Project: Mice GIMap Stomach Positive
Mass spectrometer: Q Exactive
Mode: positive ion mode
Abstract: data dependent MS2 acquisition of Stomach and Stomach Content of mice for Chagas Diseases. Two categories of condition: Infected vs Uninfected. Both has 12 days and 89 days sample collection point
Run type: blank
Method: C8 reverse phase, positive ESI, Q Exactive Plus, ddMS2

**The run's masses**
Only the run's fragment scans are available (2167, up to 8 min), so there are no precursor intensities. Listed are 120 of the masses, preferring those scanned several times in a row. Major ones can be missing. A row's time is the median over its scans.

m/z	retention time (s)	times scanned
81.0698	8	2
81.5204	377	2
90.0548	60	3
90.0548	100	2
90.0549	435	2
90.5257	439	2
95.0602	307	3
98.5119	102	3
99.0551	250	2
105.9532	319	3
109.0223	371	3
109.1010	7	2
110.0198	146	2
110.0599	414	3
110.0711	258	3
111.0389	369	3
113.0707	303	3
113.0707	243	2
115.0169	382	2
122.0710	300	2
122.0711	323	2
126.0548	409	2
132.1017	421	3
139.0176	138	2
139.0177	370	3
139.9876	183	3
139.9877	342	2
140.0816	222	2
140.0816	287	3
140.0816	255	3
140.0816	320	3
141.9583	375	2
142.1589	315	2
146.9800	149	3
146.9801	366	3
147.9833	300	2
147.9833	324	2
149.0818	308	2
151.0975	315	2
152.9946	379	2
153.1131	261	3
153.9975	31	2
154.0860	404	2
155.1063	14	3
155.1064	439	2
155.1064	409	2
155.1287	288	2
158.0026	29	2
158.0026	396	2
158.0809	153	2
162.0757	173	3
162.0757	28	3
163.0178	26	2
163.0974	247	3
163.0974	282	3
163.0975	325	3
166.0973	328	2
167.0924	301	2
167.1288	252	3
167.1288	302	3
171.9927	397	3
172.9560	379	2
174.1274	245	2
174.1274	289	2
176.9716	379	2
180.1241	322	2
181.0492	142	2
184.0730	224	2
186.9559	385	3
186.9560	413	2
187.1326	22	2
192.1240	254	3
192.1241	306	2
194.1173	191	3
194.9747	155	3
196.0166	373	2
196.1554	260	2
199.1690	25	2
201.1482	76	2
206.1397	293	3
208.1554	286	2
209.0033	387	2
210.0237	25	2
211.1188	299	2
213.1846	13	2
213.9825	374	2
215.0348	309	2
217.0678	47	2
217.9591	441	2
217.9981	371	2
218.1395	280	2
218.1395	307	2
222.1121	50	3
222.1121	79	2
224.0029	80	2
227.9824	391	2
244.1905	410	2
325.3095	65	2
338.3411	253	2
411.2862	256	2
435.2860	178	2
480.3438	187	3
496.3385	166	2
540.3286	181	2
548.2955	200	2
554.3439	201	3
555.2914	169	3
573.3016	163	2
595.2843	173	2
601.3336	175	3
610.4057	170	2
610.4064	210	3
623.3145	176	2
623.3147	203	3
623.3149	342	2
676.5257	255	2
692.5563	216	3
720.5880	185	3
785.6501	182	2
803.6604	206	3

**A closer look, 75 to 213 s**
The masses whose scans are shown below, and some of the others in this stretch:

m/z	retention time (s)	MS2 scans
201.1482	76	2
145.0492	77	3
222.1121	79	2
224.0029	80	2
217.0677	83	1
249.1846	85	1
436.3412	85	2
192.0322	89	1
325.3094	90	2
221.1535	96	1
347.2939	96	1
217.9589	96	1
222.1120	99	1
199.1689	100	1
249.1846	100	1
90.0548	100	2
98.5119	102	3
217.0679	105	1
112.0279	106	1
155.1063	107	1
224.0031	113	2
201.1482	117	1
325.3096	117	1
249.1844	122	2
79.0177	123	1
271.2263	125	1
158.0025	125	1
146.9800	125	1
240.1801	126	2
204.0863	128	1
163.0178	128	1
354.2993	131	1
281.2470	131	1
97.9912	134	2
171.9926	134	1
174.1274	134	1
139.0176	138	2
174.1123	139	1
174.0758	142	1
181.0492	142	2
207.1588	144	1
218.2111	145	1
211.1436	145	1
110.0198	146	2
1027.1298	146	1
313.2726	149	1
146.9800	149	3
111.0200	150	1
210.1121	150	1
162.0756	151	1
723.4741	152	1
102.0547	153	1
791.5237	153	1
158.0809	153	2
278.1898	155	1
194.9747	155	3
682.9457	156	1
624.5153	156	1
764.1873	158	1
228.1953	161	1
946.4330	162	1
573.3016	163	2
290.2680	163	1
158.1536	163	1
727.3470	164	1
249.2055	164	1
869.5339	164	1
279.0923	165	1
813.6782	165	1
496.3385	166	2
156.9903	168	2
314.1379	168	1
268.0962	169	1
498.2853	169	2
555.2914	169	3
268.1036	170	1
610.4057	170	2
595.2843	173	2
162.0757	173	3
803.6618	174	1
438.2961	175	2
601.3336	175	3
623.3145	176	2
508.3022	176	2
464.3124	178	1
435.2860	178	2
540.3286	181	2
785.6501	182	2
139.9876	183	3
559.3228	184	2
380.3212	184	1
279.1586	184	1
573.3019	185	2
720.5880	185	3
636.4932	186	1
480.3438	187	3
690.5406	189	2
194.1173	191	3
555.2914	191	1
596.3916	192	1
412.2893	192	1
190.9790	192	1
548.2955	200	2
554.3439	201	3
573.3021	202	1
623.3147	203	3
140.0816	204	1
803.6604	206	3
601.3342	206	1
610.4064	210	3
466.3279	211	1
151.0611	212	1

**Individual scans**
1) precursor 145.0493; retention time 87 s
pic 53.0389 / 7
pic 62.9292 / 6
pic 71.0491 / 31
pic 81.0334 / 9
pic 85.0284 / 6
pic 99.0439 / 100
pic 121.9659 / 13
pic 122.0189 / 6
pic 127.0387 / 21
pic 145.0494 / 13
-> The ion is C6H9O4+. May be an in-source fragment.
Peak formulas, by exact mass:
- m/z 145.0494 C6H9O4+ precursor
- m/z 127.0387 C6H7O3+ (loss of H2O)
- m/z 99.0439 C5H7O2+ (loss of CH2O2)
- m/z 85.0284 C4H5O2+ (loss of C2H4O2)
- m/z 81.0334 C5H5O+ (loss of CH2O2 + H2O)
- m/z 71.0491 C4H7O+ (loss of C2H2O3)
- m/z 53.0389 C4H5+ (loss of C2H4O4)

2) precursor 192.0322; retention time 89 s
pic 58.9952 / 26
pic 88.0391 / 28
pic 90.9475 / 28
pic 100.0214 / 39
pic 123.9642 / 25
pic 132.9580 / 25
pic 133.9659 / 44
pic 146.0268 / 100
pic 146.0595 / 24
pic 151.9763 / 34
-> C6H10NO4S+; most likely C6H9NO4S as [M+H]+. No structure assigned.
Peak formulas, by exact mass:
- m/z 146.0268 C5H8NO2S+ (loss of CH2O2)
- m/z 132.9580 C3HO4S+ (loss of C3H9N)
- m/z 100.0214 C4H6NS+ (loss of C2H4O4)
- m/z 88.0391 C3H6NO2+
- m/z 58.9952 C2H3S+
Possible structures for C6H9NO4S [M+H]+ (probability):
- 2-methyl-1,3-thiazolidine-2,4-dicarboxylic acid, CC1(C(=O)O)NC(C(=O)O)CS1 0.46
- 2-(carboxymethyl)-1,3-thiazolidine-4-carboxylic acid, O=C(O)CC1NC(C(=O)O)CS1 0.09
- thiomorpholine-3,5-dicarboxylic acid, O=C(O)C1CSCC(C(=O)O)N1 0.06
- 2-methyl-1,3-thiazolidine-2,5-dicarboxylic acid, CC1(C(=O)O)NCC(C(=O)O)S1 0.05
- something else 0.34

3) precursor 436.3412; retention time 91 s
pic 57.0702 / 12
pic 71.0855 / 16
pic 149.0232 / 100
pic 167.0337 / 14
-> C26H46NO4+; most likely C26H42O4 as [M+NH4]+. No structure assigned. Likely class: Benzene and substituted derivatives.
Peak formulas, by exact mass:
- m/z 167.0337 C8H7O4+
- m/z 149.0232 C8H5O3+
- m/z 71.0855 C5H11+
- m/z 57.0702 C4H9+

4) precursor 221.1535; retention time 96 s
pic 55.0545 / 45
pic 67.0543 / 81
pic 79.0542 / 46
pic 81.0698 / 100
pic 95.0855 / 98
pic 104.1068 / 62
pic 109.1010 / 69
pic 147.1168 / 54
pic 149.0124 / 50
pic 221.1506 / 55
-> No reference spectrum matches. No formula scored well. By mass alone: 147.1168 C11H15+, 109.1010 C8H13+, 95.0855 C7H11+, 81.0698 C6H9+, 79.0542 C6H7+, 67.0543 C5H7+, 55.0545 C4H7+.

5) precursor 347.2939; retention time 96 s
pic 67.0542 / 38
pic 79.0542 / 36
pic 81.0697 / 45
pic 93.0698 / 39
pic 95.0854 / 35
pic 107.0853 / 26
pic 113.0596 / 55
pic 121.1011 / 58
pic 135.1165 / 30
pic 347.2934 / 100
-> The ion is C23H39O2+.
Peak formulas, by exact mass:
- m/z 347.2934 C23H39O2+ precursor
- m/z 135.1165 C10H15+
- m/z 121.1011 C9H13+
- m/z 113.0596 C6H9O2+
- m/z 107.0853 C8H11+
- m/z 95.0854 C7H11+
- m/z 93.0698 C7H9+
- m/z 81.0697 C6H9+
- m/z 79.0542 C6H7+
- m/z 67.0542 C5H7+

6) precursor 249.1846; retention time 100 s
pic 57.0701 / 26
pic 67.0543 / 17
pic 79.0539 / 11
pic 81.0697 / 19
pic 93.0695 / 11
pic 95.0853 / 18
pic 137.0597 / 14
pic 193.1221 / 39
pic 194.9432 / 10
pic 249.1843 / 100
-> C16H25O2+; most likely C16H24O2 as [M+H]+. No structure assigned.
Peak formulas, by exact mass:
- m/z 249.1843 C16H25O2+ precursor
- m/z 193.1221 C12H17O2+ (loss of C4H8)
- m/z 137.0597 C8H9O2+
- m/z 95.0853 C7H11+
- m/z 93.0695 C7H9+
- m/z 81.0697 C6H9+
- m/z 79.0539 C6H7+
- m/z 67.0543 C5H7+
- m/z 57.0701 C4H9+
Possible structures for C16H24O2 [M+H]+ (probability):
- 3',5'-Bis(tert-butyl)-4'-hydroxyacetophenone, CC(=O)c1cc(C(C)(C)C)c(O)c(C(C)(C)C)c1 0.11
- 1-(3,5-ditert-butyl-2-hydroxyphenyl)ethanone, CC(=O)c1cc(C(C)(C)C)cc(C(C)(C)C)c1O 0.05
- something else 0.84

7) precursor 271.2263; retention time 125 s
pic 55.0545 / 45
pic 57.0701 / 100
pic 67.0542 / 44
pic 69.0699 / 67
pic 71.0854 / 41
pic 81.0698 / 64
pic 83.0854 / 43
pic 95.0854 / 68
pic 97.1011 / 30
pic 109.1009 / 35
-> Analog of FA 18:2;O; mass difference -26.0157, -C2H2. (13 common, 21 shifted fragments) That gives C16H30O3 ([M+H]+). Likely change: C2H2 fewer. The link is tentative.
Peak formulas, by exact mass:
- m/z 109.1009 C8H13+
- m/z 97.1011 C7H13+
- m/z 95.0854 C7H11+
- m/z 83.0854 C6H11+
- m/z 81.0698 C6H9+
- m/z 71.0854 C5H11+
- m/z 69.0699 C5H9+
- m/z 67.0542 C5H7+
- m/z 57.0701 C4H9+
- m/z 55.0545 C4H7+

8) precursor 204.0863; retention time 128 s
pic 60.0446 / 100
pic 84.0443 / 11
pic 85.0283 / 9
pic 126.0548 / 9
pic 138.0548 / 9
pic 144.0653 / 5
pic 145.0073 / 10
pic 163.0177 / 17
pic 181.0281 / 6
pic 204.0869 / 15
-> The ion is C8H14NO5+.
Peak formulas, by exact mass:
- m/z 204.0869 C8H14NO5+ precursor
- m/z 144.0653 C6H10NO3+ (loss of C2H4O2)
- m/z 138.0548 C7H8NO2+
- m/z 126.0548 C6H8NO2+ (loss of C2H6O3)
- m/z 85.0283 C4H5O2+
- m/z 84.0443 C4H6NO+
- m/z 60.0446 C2H6NO+
Possible structures (probability):
- N-Acetyl-glucopyranosylamine, CC(=O)NC1OC(CO)C(O)C(O)C1O as [M+H-H2O]+ 0.18
- N-acetylglucosamine, CC(=O)NC1C(O)OC(CO)C(O)C1O as [M+H-H2O]+ 0.06
- CC(=O)NC1C(O)C2COC(O2)C1O as [M+H]+ 0.06
- something else 0.70

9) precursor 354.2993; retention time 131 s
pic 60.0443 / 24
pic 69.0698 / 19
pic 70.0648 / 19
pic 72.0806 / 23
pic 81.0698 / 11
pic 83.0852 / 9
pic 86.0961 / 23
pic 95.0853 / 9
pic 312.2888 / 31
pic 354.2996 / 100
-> The ion is C21H40NO3+. Likely class: Carboxylic acids and derivatives.
Peak formulas, by exact mass:
- m/z 354.2996 C21H40NO3+ precursor
- m/z 312.2888 C19H38NO2+ (loss of C2H2O)
- m/z 95.0853 C7H11+
- m/z 86.0961 C5H12N+
- m/z 83.0852 C6H11+
- m/z 81.0698 C6H9+
- m/z 72.0806 C4H10N+
- m/z 70.0648 C4H8N+
- m/z 69.0698 C5H9+
- m/z 60.0443 C2H6NO+

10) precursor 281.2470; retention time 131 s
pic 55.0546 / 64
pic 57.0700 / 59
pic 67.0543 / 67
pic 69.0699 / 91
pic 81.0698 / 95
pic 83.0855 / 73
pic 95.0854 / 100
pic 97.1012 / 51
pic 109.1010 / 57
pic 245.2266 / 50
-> The ion is C18H33O2+.
Peak formulas, by exact mass:
- m/z 245.2266 C18H29+ (loss of 2 H2O)
- m/z 109.1010 C8H13+
- m/z 97.1012 C7H13+
- m/z 95.0854 C7H11+
- m/z 83.0855 C6H11+
- m/z 81.0698 C6H9+
- m/z 69.0699 C5H9+
- m/z 67.0543 C5H7+
- m/z 57.0700 C4H9+
- m/z 55.0546 C4H7+

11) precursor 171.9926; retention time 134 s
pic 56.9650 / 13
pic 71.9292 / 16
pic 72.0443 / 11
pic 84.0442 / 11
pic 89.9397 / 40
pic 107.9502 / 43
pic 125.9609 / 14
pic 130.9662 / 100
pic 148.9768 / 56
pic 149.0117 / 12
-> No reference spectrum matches. No formula scored well.

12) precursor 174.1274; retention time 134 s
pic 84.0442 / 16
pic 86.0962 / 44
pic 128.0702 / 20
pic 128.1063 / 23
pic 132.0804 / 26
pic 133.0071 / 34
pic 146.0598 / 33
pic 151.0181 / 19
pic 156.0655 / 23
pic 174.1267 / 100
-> C12H16N+; most likely C12H15N as [M+H]+. No structure assigned.

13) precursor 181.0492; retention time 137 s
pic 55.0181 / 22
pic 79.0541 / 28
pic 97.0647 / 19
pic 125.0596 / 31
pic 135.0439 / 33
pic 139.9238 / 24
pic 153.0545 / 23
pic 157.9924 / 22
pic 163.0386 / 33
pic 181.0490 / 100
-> The ion is best explained as C9H9O4+.
Peak formulas, by exact mass:
- m/z 181.0490 C9H9O4+ precursor
- m/z 163.0386 C9H7O3+ (loss of H2O)
- m/z 153.0545 C8H9O3+ (loss of CO)
- m/z 135.0439 C8H7O2+ (loss of CH2O2)
- m/z 125.0596 C7H9O2+ (loss of C2O2)
- m/z 97.0647 C6H9O+ (loss of C3O3)
- m/z 79.0541 C6H7+
- m/z 55.0181 C3H3O+

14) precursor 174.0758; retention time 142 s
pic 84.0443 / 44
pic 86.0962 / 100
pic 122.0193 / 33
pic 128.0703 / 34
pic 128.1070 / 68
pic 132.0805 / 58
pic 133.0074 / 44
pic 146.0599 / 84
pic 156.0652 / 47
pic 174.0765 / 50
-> Ion formula probably C7H12NO4+.

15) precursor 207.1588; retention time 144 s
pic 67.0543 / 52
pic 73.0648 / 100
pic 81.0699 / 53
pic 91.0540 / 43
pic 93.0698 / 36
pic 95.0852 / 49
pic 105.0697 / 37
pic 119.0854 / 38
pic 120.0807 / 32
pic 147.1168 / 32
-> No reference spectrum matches. Candidate ion formulas, none certain: C10H23O4+ 0.74. If right, neutral C10H22O4, [M+H]+. If C10H23O4+: peaks explained: 119.0854 C9H11+, 105.0697 C8H9+, 95.0852 C7H11+, 93.0698 C7H9+, 91.0540 C7H7+, 81.0699 C6H9+, 73.0648 C4H9O+, 67.0543 C5H7+.

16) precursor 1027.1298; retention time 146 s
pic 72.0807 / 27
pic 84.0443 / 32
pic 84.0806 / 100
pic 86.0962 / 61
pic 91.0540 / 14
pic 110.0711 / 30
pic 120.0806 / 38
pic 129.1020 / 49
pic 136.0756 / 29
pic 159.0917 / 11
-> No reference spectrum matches. No formula scored well. By mass alone: 159.0917 C10H11N2+, 136.0756 C8H10NO+, 129.1020 C6H13N2O+, 120.0806 C8H10N+, 110.0711 C5H8N3+, 91.0540 C7H7+, 86.0962 C5H12N+, 84.0806 C5H10N+, 84.0443 C4H6NO+, 72.0807 C4H10N+. Possible markers: 136.0756 (tyrosine immonium), 120.0806 (phenylalanine immonium), 110.0711 (histidine immonium).

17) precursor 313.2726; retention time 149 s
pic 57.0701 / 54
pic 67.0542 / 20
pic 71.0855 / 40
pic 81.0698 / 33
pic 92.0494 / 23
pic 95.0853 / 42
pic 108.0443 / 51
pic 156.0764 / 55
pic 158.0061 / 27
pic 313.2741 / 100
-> The ion is C19H37O3+.
Peak formulas, by exact mass:
- m/z 313.2741 C19H37O3+ precursor
- m/z 95.0853 C7H11+
- m/z 81.0698 C6H9+
- m/z 71.0855 C5H11+
- m/z 67.0542 C5H7+
- m/z 57.0701 C4H9+

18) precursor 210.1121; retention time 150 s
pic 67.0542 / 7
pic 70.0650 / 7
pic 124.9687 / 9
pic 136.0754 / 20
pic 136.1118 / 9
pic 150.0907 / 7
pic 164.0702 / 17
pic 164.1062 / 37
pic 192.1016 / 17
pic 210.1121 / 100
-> The ion is C11H16NO3+.
Peak formulas, by exact mass:
- m/z 210.1121 C11H16NO3+ precursor
- m/z 192.1016 C11H14NO2+ (loss of H2O)
- m/z 164.1062 C10H14NO+ (loss of CH2O2)
- m/z 164.0702 C9H10NO2+ (loss of C2H6O)
- m/z 150.0907 C9H12NO+ (loss of C2H4O2)
- m/z 136.1118 C9H14N+ (loss of C2H2O3)
- m/z 136.0754 C8H10NO+ (loss of C3H6O2)
- m/z 70.0650 C4H8N+
- m/z 67.0542 C5H7+

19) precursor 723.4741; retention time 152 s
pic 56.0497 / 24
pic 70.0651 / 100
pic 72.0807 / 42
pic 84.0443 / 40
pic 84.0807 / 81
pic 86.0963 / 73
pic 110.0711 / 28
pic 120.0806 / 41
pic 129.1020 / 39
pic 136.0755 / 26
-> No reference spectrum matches. Candidate ion formulas, none certain: C35H63N8O8+ 0.10. By mass alone: 136.0755 C8H10NO+, 129.1020 C6H13N2O+, 120.0806 C8H10N+, 110.0711 C5H8N3+, 86.0963 C5H12N+, 84.0807 C5H10N+, 84.0443 C4H6NO+, 72.0807 C4H10N+, 70.0651 C4H8N+, 56.0497 C3H6N+. Possible markers: 136.0755 (tyrosine immonium), 120.0806 (phenylalanine immonium), 110.0711 (histidine immonium).

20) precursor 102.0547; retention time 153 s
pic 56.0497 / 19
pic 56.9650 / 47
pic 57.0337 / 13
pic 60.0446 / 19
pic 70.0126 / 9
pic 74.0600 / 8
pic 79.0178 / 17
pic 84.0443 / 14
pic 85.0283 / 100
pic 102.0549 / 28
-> The ion is C4H8NO2+. May be an in-source fragment.
Peak formulas, by exact mass:
- m/z 102.0549 C4H8NO2+ precursor
- m/z 85.0283 C4H5O2+ (loss of NH3)
- m/z 84.0443 C4H6NO+ (loss of H2O)
- m/z 74.0600 C3H8NO+ (loss of CO)
- m/z 60.0446 C2H6NO+ (loss of C2H2O)
- m/z 57.0337 C3H5O+ (loss of CH3NO)
- m/z 56.0497 C3H6N+ (loss of CH2O2)

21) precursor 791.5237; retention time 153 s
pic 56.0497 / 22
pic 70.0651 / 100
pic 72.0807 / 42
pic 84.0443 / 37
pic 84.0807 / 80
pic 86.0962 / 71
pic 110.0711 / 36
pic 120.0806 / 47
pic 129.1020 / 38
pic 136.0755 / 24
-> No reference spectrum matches. No formula scored well. By mass alone: 136.0755 C8H10NO+, 129.1020 C6H13N2O+, 120.0806 C8H10N+, 110.0711 C5H8N3+, 86.0962 C5H12N+, 84.0807 C5H10N+, 84.0443 C4H6NO+, 72.0807 C4H10N+, 70.0651 C4H8N+, 56.0497 C3H6N+. Possible markers: 136.0755 (tyrosine immonium), 120.0806 (phenylalanine immonium), 110.0711 (histidine immonium).

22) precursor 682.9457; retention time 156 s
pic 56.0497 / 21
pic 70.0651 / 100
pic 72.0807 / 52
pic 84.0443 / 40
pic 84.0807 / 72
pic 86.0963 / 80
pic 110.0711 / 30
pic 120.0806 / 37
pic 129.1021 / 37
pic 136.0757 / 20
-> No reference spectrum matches. No formula scored well. By mass alone: 136.0757 C8H10NO+, 129.1021 C6H13N2O+, 120.0806 C8H10N+, 110.0711 C5H8N3+, 86.0963 C5H12N+, 84.0807 C5H10N+, 84.0443 C4H6NO+, 72.0807 C4H10N+, 70.0651 C4H8N+, 56.0497 C3H6N+. Possible markers: 136.0757 (tyrosine immonium), 120.0806 (phenylalanine immonium), 110.0711 (histidine immonium).

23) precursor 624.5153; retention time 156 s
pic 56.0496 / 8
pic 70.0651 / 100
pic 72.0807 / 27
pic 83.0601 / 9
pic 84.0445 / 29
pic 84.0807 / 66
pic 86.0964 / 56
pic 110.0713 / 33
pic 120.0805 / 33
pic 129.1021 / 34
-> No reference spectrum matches. No formula scored well. By mass alone: 129.1021 C6H13N2O+, 120.0805 C8H10N+, 110.0713 C5H8N3+, 86.0964 C5H12N+, 84.0807 C5H10N+, 84.0445 C4H6NO+, 83.0601 C4H7N2+, 72.0807 C4H10N+, 70.0651 C4H8N+, 56.0496 C3H6N+. Possible markers: 120.0805 (phenylalanine immonium), 110.0713 (histidine immonium), 86.0964 (leucine or isoleucine immonium).

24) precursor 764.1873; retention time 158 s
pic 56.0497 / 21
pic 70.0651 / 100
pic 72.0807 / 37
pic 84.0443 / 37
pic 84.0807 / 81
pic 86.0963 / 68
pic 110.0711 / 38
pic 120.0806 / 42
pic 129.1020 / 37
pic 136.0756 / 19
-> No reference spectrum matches. No formula scored well. By mass alone: 136.0756 C8H10NO+, 129.1020 C6H13N2O+, 120.0806 C8H10N+, 110.0711 C5H8N3+, 86.0963 C5H12N+, 84.0807 C5H10N+, 84.0443 C4H6NO+, 72.0807 C4H10N+, 70.0651 C4H8N+, 56.0497 C3H6N+. Possible markers: 136.0756 (tyrosine immonium), 120.0806 (phenylalanine immonium), 110.0711 (histidine immonium).

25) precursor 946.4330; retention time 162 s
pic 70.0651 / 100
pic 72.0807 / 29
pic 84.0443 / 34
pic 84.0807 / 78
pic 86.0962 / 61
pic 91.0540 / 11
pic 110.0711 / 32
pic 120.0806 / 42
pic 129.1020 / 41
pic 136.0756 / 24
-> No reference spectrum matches. No formula scored well. By mass alone: 136.0756 C8H10NO+, 129.1020 C6H13N2O+, 120.0806 C8H10N+, 110.0711 C5H8N3+, 91.0540 C7H7+, 86.0962 C5H12N+, 84.0807 C5H10N+, 84.0443 C4H6NO+, 72.0807 C4H10N+, 70.0651 C4H8N+. Possible markers: 136.0756 (tyrosine immonium), 120.0806 (phenylalanine immonium), 110.0711 (histidine immonium).

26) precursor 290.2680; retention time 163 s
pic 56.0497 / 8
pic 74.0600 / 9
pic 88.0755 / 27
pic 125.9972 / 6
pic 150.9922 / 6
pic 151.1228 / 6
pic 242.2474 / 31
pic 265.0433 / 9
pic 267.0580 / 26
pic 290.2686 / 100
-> The ion is C16H36NO3+.
Peak formulas, by exact mass:
- m/z 290.2686 C16H36NO3+ precursor
- m/z 242.2474 C15H32NO+ (loss of CH4O2)
- m/z 88.0755 C4H10NO+
- m/z 74.0600 C3H8NO+
- m/z 56.0497 C3H6N+
Possible structures for C16H35NO3 [M+H]+ (probability):
- N,N-bis(2-hydroxyethyl)dodecan-1-amine oxide, CCCCCCCCCCCC[N+]([O-])(CCO)CCO 0.52
- something else 0.48

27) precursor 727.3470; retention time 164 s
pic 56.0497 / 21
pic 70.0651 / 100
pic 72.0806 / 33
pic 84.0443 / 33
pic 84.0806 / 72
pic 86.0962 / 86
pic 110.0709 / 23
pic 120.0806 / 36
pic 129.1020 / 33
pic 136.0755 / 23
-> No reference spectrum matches. Candidate ion formulas, none certain: C44H47N4O6+ 0.11. By mass alone: 136.0755 C8H10NO+, 129.1020 C6H13N2O+, 120.0806 C8H10N+, 110.0709 C5H8N3+, 86.0962 C5H12N+, 84.0806 C5H10N+, 84.0443 C4H6NO+, 72.0806 C4H10N+, 70.0651 C4H8N+, 56.0497 C3H6N+. Possible markers: 136.0755 (tyrosine immonium), 120.0806 (phenylalanine immonium), 110.0709 (histidine immonium).

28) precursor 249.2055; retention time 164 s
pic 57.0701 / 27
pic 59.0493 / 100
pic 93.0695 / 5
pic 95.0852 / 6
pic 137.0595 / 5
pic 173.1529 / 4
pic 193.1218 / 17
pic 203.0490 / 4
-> C13H29O4+; most likely C13H28O4 as [M+H]+. No structure assigned. Likely class: Organooxygen compounds.
Peak formulas, by exact mass:
- m/z 173.1529 C10H21O2+ (loss of C3H8O2)
- m/z 95.0852 C7H11+
- m/z 93.0695 C7H9+
- m/z 59.0493 C3H7O+
- m/z 57.0701 C4H9+
Possible structures for C13H28O4 [M+H]+ (probability):
- 2-[2-(2-butoxypropoxy)propoxy]propan-1-ol, CCCCOC(C)COC(C)COC(C)CO 0.06
- 3-[3-(3-butoxypropoxy)propoxy]propan-1-ol, CCCCOCCCOCCCOCCCO 0.06
- something else 0.88

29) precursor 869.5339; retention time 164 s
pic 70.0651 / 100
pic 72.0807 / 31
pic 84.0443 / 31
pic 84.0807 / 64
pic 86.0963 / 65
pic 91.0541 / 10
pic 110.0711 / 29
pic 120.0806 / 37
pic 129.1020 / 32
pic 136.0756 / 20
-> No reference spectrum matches. No formula scored well. By mass alone: 136.0756 C8H10NO+, 129.1020 C6H13N2O+, 120.0806 C8H10N+, 110.0711 C5H8N3+, 91.0541 C7H7+, 86.0963 C5H12N+, 84.0807 C5H10N+, 84.0443 C4H6NO+, 72.0807 C4H10N+, 70.0651 C4H8N+. Possible markers: 136.0756 (tyrosine immonium), 120.0806 (phenylalanine immonium), 110.0711 (histidine immonium).

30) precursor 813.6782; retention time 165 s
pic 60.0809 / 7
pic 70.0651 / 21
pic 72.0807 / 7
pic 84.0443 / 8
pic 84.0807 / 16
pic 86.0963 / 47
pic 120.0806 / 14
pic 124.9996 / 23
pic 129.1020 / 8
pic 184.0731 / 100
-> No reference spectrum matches. No formula scored well. By mass alone: 129.1020 C6H13N2O+, 120.0806 C8H10N+, 86.0963 C5H12N+, 84.0807 C5H10N+, 84.0443 C4H6NO+, 72.0807 C4H10N+, 70.0651 C4H8N+, 60.0809 C3H10N+. Possible markers: 84.0807 (lysine or pipecolate immonium), 70.0651 (proline immonium).

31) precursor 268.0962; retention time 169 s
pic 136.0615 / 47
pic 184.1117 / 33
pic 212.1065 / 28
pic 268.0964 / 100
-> The ion is C16H14NO3+. Likely class: Coumarins and derivatives. May be an in-source fragment.
Peak formulas, by exact mass:
- m/z 268.0964 C16H14NO3+ precursor
- m/z 212.1065 C14H14NO+ (loss of C2O2)
- m/z 184.1117 C13H14N+ (loss of C3O3)

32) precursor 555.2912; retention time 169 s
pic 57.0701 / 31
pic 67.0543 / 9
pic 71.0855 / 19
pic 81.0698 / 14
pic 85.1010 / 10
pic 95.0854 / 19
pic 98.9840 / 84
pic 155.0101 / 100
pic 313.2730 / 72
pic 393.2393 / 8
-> [M+H-H2O]+ of LPI 16:0, C25H49O12P.
Peak formulas, by exact mass:
- m/z 393.2393 C19H38O6P+
- m/z 313.2730 C19H37O3+
- m/z 155.0101 C3H8O5P+
- m/z 98.9840 H4O4P+
- m/z 95.0854 C7H11+
- m/z 85.1010 C6H13+
- m/z 81.0698 C6H9+
- m/z 71.0855 C5H11+
- m/z 67.0543 C5H7+
- m/z 57.0701 C4H9+

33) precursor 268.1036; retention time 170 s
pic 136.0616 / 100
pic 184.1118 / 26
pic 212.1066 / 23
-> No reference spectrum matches. No formula scored well. Losses from the precursor: C5H8O4 to 136.0616. By mass alone: 136.0616 C5H6N5+. Possible markers: 136.0616 (protonated adenine).

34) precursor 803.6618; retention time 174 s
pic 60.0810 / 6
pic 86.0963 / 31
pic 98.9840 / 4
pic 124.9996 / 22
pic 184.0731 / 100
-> Ion formula probably C45H92N2O7P+. This ion alone may not settle the call.
Peak formulas, by exact mass:
- m/z 184.0731 C5H15NO4P+
- m/z 124.9996 C2H6O4P+
- m/z 98.9840 H4O4P+
- m/z 86.0963 C5H12N+
- m/z 60.0810 C3H10N+

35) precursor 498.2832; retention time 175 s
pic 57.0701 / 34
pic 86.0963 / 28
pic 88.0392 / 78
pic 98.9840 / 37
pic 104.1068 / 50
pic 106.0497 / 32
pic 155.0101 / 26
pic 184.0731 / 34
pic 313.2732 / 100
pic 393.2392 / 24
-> Likely the lipid LPS 16:0 (C22H44NO9P, [M+H]+).
Peak formulas, by exact mass:
- m/z 393.2392 C19H38O6P+
- m/z 313.2732 C19H37O3+
- m/z 184.0731 C5H15NO4P+
- m/z 155.0101 C3H8O5P+
- m/z 106.0497 C3H8NO3+
- m/z 104.1068 C5H14NO+
- m/z 98.9840 H4O4P+
- m/z 88.0392 C3H6NO2+
- m/z 86.0963 C5H12N+
- m/z 57.0701 C4H9+

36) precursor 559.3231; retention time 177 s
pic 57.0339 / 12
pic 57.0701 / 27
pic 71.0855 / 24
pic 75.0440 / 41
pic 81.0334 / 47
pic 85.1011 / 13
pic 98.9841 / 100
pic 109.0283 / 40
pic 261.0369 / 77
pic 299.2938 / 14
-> Tentatively the lipid LPI O-16:0 (C25H51O11P, [M+H]+).
Peak formulas, by exact mass:
- m/z 299.2938 C19H39O2+
- m/z 261.0369 C6H14O9P+
- m/z 109.0283 C6H5O2+
- m/z 98.9841 H4O4P+
- m/z 85.1011 C6H13+
- m/z 81.0334 C5H5O+
- m/z 75.0440 C3H7O2+
- m/z 71.0855 C5H11+
- m/z 57.0701 C4H9+
- m/z 57.0339 C3H5O+

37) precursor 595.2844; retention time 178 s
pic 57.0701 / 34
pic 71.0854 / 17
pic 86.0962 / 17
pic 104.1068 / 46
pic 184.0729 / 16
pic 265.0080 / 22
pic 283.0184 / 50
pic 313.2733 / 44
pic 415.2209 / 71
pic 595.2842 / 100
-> Comes out with scan 32, and together they fit one molecule, C25H49O12P, as [M+H-H2O]+ there and [M+Na]+ here. Without that clue: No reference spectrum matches. No formula scored well. Losses from the precursor: C6H12O6 to 415.2209. By mass alone: 104.1068 C5H14NO+, 86.0962 C5H12N+, 71.0854 C5H11+, 57.0701 C4H9+. Possible markers: 104.1068 (choline).

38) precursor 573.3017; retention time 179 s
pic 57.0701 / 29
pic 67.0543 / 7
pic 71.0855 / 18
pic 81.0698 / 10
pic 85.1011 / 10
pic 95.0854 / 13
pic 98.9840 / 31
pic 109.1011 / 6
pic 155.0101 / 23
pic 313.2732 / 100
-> Tentatively the lipid LPI 16:0 (C25H49O12P, [M+H]+).
Peak formulas, by exact mass:
- m/z 313.2732 C19H37O3+
- m/z 155.0101 C3H8O5P+
- m/z 109.1011 C8H13+
- m/z 98.9840 H4O4P+
- m/z 95.0854 C7H11+
- m/z 85.1011 C6H13+
- m/z 81.0698 C6H9+
- m/z 71.0855 C5H11+
- m/z 67.0543 C5H7+
- m/z 57.0701 C4H9+

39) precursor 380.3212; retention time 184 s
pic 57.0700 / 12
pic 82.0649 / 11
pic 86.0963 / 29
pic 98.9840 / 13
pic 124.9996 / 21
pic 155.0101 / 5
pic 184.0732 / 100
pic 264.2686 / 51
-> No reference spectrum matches. No formula scored well. By mass alone: 86.0963 C5H12N+, 82.0649 C5H8N+, 57.0700 C4H9+.

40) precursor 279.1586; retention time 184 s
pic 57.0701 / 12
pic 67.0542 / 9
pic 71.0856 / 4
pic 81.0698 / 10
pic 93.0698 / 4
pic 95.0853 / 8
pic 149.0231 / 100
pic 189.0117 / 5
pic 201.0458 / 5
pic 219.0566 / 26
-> C16H23O4+; most likely C16H22O4 as [M+H]+. No structure assigned.
Peak formulas, by exact mass:
- m/z 149.0231 C8H5O3+
- m/z 95.0853 C7H11+
- m/z 93.0698 C7H9+
- m/z 81.0698 C6H9+
- m/z 71.0856 C5H11+
- m/z 67.0542 C5H7+
- m/z 57.0701 C4H9+

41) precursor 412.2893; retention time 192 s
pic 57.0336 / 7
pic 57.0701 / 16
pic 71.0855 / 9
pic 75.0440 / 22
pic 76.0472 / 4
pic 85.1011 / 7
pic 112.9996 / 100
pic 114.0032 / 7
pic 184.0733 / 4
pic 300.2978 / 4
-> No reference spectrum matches. No formula scored well. By mass alone: 85.1011 C6H13+, 75.0440 C3H7O2+, 71.0855 C5H11+, 57.0701 C4H9+, 57.0336 C3H5O+.

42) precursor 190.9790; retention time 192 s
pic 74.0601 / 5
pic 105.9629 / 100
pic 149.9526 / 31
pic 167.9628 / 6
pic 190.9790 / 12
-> Likely inorganic or metal-containing ion.

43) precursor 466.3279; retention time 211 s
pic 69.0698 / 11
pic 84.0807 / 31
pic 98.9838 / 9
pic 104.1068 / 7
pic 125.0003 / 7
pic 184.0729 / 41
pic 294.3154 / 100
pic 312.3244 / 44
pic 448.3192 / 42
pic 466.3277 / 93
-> C23H49NO6P+; most likely C23H48NO6P as [M+H]+. No structure assigned. Likely class: Glycerophospholipids.
Peak formulas, by exact mass:
- m/z 466.3277 C23H49NO6P+ precursor
- m/z 448.3192 C23H47NO5P+ (loss of H2O)
- m/z 294.3154 C20H40N+
- m/z 184.0729 C5H15NO4P+
- m/z 125.0003 C2H6O4P+
- m/z 104.1068 C5H14NO+
- m/z 98.9838 H4O4P+
- m/z 84.0807 C5H10N+
- m/z 69.0698 C5H9+

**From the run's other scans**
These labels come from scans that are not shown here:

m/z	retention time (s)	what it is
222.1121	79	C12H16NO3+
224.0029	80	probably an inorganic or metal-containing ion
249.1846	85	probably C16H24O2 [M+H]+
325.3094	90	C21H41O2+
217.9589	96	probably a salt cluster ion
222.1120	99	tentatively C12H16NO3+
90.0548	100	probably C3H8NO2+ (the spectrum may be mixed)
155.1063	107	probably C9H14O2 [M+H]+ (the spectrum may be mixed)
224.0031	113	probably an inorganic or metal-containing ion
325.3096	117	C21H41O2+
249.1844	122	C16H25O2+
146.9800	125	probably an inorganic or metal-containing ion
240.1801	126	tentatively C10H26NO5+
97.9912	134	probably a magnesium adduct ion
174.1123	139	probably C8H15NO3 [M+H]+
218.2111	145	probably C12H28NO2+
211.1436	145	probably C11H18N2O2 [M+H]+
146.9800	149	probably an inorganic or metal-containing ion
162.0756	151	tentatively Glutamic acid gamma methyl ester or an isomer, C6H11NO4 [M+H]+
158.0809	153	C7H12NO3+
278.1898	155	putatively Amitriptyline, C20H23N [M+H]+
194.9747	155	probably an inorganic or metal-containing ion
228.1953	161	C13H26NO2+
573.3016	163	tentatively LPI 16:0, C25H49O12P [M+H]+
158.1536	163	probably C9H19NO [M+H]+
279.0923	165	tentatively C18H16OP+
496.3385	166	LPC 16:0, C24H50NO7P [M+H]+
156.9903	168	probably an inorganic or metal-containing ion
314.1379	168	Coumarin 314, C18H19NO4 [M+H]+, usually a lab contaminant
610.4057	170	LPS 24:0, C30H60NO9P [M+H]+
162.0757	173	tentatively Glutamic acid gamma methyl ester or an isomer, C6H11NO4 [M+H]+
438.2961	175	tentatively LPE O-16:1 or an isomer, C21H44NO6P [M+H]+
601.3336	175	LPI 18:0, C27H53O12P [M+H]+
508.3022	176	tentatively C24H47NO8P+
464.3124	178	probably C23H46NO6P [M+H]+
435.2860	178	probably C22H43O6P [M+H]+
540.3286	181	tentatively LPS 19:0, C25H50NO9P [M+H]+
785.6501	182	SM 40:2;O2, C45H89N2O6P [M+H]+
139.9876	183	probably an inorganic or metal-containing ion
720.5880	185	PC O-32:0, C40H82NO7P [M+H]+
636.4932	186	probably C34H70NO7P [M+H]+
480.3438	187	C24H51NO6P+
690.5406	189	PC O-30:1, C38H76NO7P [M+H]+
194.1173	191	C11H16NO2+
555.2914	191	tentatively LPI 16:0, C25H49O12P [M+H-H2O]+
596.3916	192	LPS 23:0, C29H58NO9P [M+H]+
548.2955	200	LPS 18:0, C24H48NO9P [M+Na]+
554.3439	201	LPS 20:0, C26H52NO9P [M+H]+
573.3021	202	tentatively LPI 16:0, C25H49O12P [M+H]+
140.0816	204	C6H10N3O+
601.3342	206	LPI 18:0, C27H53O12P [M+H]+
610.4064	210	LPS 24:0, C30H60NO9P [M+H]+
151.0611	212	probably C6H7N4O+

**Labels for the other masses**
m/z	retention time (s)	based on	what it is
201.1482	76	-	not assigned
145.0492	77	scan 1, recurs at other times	C6H9O4+ (perhaps background, or a peak's tail)
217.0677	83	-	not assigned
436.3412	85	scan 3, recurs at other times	probably C26H42O4 [M+NH4]+ (perhaps background, or a peak's tail)
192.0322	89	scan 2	probably C6H9NO4S [M+H]+
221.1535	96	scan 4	not assigned
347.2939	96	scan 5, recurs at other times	C23H39O2+ (perhaps background, or a peak's tail)
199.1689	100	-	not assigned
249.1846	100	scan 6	probably C16H24O2 [M+H]+
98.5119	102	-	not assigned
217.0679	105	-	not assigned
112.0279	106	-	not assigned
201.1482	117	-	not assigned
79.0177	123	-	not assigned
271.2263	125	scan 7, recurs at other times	probably C16H30O3 [M+H]+ (perhaps background, or a peak's tail)
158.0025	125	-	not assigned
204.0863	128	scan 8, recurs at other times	C8H14NO5+ (perhaps background, or a peak's tail)
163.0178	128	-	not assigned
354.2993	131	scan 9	C21H40NO3+
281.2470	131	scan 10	C18H33O2+
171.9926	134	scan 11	not assigned
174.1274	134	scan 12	probably C12H15N [M+H]+
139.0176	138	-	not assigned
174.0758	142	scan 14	tentatively C7H12NO4+
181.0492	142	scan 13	C9H9O4+
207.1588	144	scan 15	not assigned
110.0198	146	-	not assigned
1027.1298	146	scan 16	not assigned
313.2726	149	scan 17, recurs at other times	C19H37O3+ (perhaps background, or a peak's tail)
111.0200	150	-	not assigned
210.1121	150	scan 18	C11H16NO3+
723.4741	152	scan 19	not assigned
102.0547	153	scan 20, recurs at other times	probably C4H8NO2+ (perhaps background, or a peak's tail)
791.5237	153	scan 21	not assigned
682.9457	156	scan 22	not assigned
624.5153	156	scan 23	not assigned
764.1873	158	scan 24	not assigned
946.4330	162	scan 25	not assigned
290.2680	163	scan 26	C16H36NO3+
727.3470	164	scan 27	not assigned
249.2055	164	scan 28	probably C13H28O4 [M+H]+
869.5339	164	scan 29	not assigned
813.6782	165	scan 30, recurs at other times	not assigned (perhaps background, or a peak's tail)
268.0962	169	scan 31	C16H14NO3+
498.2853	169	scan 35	likely LPS 16:0, C22H44NO9P [M+H]+
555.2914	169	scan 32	LPI 16:0, C25H49O12P [M+H-H2O]+
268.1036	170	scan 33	not assigned
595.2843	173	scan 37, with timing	probably [M+Na]+ of the molecule that gives 555.2914 (LPI 16:0)
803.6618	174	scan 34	tentatively C45H92N2O7P+
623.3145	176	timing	probably [M+Na]+ of the molecule that gives 601.3336 (LPI 18:0)
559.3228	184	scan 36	tentatively LPI O-16:0, C25H51O11P [M+H]+
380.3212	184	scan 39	not assigned
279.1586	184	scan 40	probably C16H22O4 [M+H]+
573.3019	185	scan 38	tentatively LPI 16:0, C25H49O12P [M+H]+
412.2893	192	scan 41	not assigned
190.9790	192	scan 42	probably an inorganic or metal-containing ion
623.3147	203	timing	probably [M+Na]+ of the molecule that gives 601.3342 (LPI 18:0)
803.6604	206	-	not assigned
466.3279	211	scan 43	probably C23H48NO6P [M+H]+

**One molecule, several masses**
- At 169 s, 2 masses probably come from one molecule, LPI 16:0 (C25H49O12P): 555.2914 [M+H-H2O]+ and 595.2843 [M+Na]+.
- At 175 s, 2 masses probably come from one molecule, LPI 18:0 (C27H53O12P): 601.3336 [M+H]+ and 623.3145 [M+Na]+.
- At 206 s, 2 masses probably come from one molecule, LPI 18:0 (C27H53O12P): 601.3342 [M+H]+ and 623.3147 [M+Na]+.